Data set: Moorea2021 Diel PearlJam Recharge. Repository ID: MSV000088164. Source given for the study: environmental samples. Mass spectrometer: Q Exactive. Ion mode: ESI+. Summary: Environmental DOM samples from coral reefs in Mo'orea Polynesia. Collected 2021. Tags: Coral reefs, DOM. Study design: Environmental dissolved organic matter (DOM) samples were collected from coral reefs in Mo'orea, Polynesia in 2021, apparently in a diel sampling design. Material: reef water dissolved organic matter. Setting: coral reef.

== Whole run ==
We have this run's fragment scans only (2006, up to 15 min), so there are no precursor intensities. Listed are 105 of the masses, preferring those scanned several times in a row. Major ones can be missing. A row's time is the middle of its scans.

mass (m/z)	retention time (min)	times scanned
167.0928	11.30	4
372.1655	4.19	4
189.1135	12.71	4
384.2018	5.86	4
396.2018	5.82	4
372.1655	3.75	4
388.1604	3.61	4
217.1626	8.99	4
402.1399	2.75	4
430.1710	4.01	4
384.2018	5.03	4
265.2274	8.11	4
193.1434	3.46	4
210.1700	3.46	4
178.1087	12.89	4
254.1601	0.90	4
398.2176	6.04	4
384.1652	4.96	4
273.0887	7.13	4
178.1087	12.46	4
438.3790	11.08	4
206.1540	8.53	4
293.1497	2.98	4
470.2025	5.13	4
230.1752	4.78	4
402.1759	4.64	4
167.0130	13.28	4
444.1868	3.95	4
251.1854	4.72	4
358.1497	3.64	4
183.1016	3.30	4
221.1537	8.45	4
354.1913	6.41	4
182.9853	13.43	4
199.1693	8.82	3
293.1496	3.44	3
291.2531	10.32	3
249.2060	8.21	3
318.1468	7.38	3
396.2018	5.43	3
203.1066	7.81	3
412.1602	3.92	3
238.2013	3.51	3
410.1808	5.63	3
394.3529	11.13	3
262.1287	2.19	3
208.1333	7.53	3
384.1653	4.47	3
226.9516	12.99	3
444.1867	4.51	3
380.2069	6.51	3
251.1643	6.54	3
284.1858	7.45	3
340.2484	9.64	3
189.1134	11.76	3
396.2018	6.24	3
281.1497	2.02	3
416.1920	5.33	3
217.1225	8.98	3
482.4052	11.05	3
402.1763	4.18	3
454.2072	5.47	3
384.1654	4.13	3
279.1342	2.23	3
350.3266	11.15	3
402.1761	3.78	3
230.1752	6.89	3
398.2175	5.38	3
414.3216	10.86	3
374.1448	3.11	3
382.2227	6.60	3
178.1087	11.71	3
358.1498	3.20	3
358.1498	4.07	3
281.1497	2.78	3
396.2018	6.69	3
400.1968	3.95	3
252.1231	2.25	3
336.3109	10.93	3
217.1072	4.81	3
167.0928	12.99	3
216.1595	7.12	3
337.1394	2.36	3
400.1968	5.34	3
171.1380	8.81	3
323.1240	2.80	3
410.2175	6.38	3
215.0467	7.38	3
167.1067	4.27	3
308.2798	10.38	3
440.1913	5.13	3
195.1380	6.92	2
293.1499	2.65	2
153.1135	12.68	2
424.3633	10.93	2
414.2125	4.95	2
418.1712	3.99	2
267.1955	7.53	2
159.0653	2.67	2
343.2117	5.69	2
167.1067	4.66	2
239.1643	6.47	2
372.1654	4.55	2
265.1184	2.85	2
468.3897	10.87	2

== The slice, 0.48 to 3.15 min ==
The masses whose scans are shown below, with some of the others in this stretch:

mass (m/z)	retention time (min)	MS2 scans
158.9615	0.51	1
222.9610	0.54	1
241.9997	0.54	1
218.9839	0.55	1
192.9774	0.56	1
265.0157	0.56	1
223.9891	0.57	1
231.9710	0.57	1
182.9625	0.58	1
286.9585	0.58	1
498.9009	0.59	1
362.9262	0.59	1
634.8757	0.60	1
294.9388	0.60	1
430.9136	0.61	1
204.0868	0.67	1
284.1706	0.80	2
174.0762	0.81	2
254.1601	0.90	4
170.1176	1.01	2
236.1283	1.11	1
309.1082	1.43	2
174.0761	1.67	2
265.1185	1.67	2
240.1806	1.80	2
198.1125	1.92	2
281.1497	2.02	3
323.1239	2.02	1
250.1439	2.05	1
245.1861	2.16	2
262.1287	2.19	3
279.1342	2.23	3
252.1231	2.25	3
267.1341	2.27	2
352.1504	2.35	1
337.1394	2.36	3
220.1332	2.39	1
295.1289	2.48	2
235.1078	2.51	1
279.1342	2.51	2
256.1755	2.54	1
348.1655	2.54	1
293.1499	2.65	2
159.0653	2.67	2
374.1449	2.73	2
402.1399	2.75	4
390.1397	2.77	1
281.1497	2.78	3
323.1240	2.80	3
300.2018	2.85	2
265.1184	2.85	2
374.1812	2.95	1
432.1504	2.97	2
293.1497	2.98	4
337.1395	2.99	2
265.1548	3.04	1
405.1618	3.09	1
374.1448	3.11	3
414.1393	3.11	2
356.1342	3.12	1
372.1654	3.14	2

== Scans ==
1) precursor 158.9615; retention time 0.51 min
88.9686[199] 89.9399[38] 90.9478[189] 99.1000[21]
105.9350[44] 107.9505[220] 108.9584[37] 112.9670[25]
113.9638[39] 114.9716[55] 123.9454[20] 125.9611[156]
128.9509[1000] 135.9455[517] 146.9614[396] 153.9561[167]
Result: Likely salt cluster ion.

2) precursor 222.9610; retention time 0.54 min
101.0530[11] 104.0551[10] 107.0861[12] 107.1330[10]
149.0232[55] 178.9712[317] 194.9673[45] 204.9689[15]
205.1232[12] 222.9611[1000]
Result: Likely inorganic or metal-containing ion.

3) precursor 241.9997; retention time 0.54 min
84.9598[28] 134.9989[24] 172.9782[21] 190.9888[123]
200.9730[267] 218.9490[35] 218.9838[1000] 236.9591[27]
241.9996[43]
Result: Likely inorganic or metal-containing ion.

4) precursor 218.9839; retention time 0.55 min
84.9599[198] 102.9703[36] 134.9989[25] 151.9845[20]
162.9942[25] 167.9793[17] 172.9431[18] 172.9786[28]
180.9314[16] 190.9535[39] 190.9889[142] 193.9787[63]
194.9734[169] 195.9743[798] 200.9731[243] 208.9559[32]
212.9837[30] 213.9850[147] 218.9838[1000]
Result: Likely inorganic or metal-containing ion.

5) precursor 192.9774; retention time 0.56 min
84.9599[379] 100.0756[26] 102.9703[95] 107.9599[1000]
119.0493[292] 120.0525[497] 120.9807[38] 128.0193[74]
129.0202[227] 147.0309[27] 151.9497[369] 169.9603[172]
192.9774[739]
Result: Reads as calcium adduct ion (CaC3H4N3O3Na+).

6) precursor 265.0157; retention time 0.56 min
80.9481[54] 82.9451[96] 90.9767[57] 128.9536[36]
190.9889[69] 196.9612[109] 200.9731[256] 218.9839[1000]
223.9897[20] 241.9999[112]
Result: Likely metal adduct ion.

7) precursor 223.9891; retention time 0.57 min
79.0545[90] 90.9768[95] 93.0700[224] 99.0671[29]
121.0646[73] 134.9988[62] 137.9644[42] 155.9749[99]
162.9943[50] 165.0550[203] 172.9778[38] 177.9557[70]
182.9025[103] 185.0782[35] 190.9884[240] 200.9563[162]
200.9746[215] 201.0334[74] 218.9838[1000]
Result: Likely inorganic or metal-containing ion.

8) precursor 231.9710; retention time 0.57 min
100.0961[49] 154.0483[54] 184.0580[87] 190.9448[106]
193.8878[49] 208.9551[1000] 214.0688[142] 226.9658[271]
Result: Likely inorganic or metal-containing ion.

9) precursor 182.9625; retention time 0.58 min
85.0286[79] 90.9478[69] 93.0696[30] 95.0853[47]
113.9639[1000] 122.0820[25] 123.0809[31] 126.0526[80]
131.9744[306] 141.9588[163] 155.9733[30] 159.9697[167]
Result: Likely inorganic or metal-containing ion.

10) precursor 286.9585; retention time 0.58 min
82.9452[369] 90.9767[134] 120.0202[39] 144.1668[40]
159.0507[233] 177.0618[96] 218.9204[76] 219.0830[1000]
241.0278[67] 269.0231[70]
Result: Likely inorganic or metal-containing ion. A better scan would help confirm this.

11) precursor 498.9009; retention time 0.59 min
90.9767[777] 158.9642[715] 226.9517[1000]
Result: Likely salt cluster ion.

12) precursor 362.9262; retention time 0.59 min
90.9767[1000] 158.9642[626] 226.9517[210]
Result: Likely salt cluster ion.

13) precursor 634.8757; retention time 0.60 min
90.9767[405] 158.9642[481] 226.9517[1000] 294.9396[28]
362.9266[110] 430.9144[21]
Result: Likely salt cluster ion.

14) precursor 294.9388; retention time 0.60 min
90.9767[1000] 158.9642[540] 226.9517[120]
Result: Likely salt cluster ion.

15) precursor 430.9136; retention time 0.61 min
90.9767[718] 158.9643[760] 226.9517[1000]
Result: Likely salt cluster ion.

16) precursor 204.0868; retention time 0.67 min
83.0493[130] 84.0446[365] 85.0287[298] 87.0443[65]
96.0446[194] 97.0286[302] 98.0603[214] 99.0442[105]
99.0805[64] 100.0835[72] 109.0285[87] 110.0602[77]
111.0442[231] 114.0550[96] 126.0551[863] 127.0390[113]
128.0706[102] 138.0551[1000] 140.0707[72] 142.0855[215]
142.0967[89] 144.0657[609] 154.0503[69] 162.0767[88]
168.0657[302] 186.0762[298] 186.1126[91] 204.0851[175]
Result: Ion formula C8H14NO5+; adduct and structure open.
Fragment ions: 83.0493 = C5H7O+; 84.0446 = C4H6NO+; 85.0287 = C4H5O2+; 87.0443 = C4H7O2+; 96.0446 = C5H6NO+; 97.0286 = C5H5O2+; 98.0603 = C5H8NO+; 99.0442 = C5H7O2+; 99.0805 = C6H11O+; 109.0285 = C6H5O2+; 110.0602 = C6H8NO+; 111.0442 = C6H7O2+; 114.0550 = C5H8NO2+; 126.0551 = C6H8NO2+; 127.0390 = C6H7O3+; 128.0706 = C6H10NO2+; 138.0551 = C7H8NO2+; 140.0707 = C7H10NO2+; 142.0855 = C7H12NO2+; 144.0657 = C6H10NO3+; 154.0503 = C7H8NO3+; 162.0767 = C6H12NO4+; 168.0657 = C8H10NO3+; 186.0762 = C8H12NO4+; 204.0851 = C8H14NO5+ precursor

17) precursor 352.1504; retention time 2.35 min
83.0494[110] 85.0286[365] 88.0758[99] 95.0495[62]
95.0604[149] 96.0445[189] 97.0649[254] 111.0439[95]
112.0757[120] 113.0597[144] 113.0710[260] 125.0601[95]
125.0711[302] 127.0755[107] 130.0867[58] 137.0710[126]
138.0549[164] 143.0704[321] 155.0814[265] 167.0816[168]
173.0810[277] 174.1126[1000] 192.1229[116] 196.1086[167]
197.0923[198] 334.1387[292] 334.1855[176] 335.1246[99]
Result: Ion formula C16H22N3O6+; adduct and structure open.
Fragment ions: 83.0494 = C5H7O+; 85.0286 = C4H5O2+; 88.0758 = C4H10NO+; 95.0495 = C6H7O+; 95.0604 = C5H7N2+; 96.0445 = C5H6NO+; 97.0649 = C6H9O+; 111.0439 = C6H7O2+; 112.0757 = C6H10NO+; 113.0597 = C6H9O2+; 113.0710 = C5H9N2O+; 125.0601 = C7H9O2+; 125.0711 = C6H9N2O+; 127.0755 = C7H11O2+; 130.0867 = C6H12NO2+; 137.0710 = C7H9N2O+; 138.0549 = C7H8NO2+; 143.0704 = C7H11O3+; 155.0814 = C7H11N2O2+; 167.0816 = C8H11N2O2+; 173.0810 = C8H13O4+; 174.1126 = C8H16NO3+; 192.1229 = C8H18NO4+; 196.1086 = C9H14N3O2+; 197.0923 = C9H13N2O3+; 335.1246 = C16H19N2O6+

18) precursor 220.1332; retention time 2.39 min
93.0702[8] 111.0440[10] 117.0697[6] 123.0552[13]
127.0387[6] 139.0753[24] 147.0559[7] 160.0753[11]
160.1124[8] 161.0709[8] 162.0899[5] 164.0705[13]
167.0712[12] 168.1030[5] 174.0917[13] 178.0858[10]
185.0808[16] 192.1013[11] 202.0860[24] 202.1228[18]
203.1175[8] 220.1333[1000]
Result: Ion formula probably C13H18NO2+.
Fragment ions: 93.0702 = C7H9+; 111.0440 = C6H7O2+; 117.0697 = C9H9+; 139.0753 = C8H11O2+; 160.0753 = C10H10NO+; 160.1124 = C11H14N+; 164.0705 = C9H10NO2+; 168.1030 = C9H14NO2+; 174.0917 = C11H12NO+; 178.0858 = C10H12NO2+; 192.1013 = C11H14NO2+; 202.1228 = C13H16NO+; 220.1333 = C13H18NO2+ precursor

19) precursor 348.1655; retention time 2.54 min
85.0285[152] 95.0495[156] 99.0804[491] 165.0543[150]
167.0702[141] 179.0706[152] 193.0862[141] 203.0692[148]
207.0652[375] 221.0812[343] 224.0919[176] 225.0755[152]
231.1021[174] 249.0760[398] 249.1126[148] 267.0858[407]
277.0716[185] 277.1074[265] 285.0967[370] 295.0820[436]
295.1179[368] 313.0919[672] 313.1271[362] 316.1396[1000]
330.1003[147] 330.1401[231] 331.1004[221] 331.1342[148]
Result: Ion formula C15H26NO8+; adduct and structure open.
Fragment ions: 85.0285 = C4H5O2+; 95.0495 = C6H7O+; 99.0804 = C6H11O+; 165.0543 = C9H9O3+; 167.0702 = C9H11O3+; 179.0706 = C10H11O3+; 221.0812 = C12H13O4+; 231.1021 = C14H15O3+; 249.0760 = C13H13O5+; 249.1126 = C14H17O4+; 267.0858 = C13H15O6+; 277.1074 = C15H17O5+; 285.0967 = C13H17O7+; 295.1179 = C15H19O6+; 316.1396 = C14H22NO7+

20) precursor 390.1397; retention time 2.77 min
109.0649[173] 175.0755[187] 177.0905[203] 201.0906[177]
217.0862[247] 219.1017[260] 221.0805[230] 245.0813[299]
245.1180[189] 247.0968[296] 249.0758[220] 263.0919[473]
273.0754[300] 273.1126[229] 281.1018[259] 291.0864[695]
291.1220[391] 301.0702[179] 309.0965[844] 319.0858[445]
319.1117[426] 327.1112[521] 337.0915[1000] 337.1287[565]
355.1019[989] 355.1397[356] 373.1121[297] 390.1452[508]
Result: C16H24NO10+; most likely C16H20O10 as [M+NH4]+. No structure assigned.
Fragment ions: 109.0649 = C7H9O+; 175.0755 = C11H11O2+; 177.0905 = C11H13O2+; 201.0906 = C13H13O2+; 217.0862 = C13H13O3+; 219.1017 = C13H15O3+; 221.0805 = C12H13O4+; 245.0813 = C14H13O4+; 245.1180 = C15H17O3+; 247.0968 = C14H15O4+; 249.0758 = C13H13O5+; 263.0919 = C14H15O5+; 273.0754 = C15H13O5+; 281.1018 = C14H17O6+; 291.0864 = C15H15O6+; 301.0702 = C16H13O6+; 309.0965 = C15H17O7+; 337.0915 = C16H17O8+; 355.1019 = C16H19O9+; 373.1121 = C16H21O10+

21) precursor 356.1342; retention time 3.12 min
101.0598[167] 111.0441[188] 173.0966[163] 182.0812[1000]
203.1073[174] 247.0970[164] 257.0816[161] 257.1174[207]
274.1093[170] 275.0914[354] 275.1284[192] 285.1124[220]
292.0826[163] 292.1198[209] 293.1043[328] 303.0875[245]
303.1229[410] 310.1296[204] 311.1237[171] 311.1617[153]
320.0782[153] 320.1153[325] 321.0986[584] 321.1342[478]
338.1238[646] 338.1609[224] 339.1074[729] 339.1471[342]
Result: Ion formula C16H22NO8+; adduct and structure open.
Fragment ions: 101.0598 = C5H9O2+; 111.0441 = C6H7O2+; 173.0966 = C12H13O+; 182.0812 = C9H12NO3+; 203.1073 = C13H15O2+; 247.0970 = C14H15O4+; 257.0816 = C15H13O4+; 275.0914 = C15H15O5+; 292.0826 = C14H14NO6+; 303.0875 = C16H15O6+; 310.1296 = C15H20NO6+; 338.1238 = C16H20NO7+; 339.1074 = C16H19O8+

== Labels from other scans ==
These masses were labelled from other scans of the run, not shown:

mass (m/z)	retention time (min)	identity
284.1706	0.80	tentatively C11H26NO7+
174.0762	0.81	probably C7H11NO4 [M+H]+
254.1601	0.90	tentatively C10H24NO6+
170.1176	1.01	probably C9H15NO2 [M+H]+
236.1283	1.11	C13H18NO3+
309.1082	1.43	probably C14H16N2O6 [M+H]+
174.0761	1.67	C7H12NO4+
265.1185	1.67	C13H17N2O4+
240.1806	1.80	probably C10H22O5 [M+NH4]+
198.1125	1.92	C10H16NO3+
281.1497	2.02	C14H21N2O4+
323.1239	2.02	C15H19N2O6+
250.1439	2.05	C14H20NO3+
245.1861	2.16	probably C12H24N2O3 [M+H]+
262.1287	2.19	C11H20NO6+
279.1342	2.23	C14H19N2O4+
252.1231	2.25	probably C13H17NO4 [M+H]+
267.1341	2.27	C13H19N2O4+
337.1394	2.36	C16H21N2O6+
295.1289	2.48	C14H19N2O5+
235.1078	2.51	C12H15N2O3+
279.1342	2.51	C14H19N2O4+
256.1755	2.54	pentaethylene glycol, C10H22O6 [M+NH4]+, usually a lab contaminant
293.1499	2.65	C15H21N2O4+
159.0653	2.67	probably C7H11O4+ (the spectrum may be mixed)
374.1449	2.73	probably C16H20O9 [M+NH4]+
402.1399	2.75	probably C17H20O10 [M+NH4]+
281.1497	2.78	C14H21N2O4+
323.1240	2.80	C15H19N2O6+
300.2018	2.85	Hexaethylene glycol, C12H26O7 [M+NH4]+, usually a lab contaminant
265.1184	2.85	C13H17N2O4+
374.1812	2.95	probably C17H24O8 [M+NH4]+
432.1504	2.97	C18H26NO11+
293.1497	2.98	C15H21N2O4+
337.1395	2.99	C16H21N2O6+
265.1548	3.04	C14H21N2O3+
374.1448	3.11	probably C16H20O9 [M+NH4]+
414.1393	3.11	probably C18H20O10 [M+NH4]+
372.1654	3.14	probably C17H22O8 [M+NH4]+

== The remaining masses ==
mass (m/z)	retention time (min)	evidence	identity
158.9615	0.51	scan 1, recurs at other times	probably a salt cluster ion (perhaps background, or a peak's tail)
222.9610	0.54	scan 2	probably an inorganic or metal-containing ion
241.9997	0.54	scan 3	probably an inorganic or metal-containing ion
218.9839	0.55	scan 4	probably an inorganic or metal-containing ion
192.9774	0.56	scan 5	probably a calcium adduct ion
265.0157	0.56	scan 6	probably a metal adduct ion
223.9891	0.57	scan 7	probably an inorganic or metal-containing ion
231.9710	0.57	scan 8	probably an inorganic or metal-containing ion
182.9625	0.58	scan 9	probably an inorganic or metal-containing ion
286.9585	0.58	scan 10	probably an inorganic or metal-containing ion
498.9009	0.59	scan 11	probably a salt cluster ion
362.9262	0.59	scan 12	probably a salt cluster ion
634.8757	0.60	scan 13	probably a salt cluster ion
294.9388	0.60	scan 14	probably a salt cluster ion
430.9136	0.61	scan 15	probably a salt cluster ion
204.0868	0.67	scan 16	C8H14NO5+
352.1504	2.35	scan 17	C16H22N3O6+
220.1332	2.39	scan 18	tentatively C13H18NO2+
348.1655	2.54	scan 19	C15H26NO8+
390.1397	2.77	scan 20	probably C16H20O10 [M+NH4]+
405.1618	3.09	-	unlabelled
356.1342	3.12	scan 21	C16H22NO8+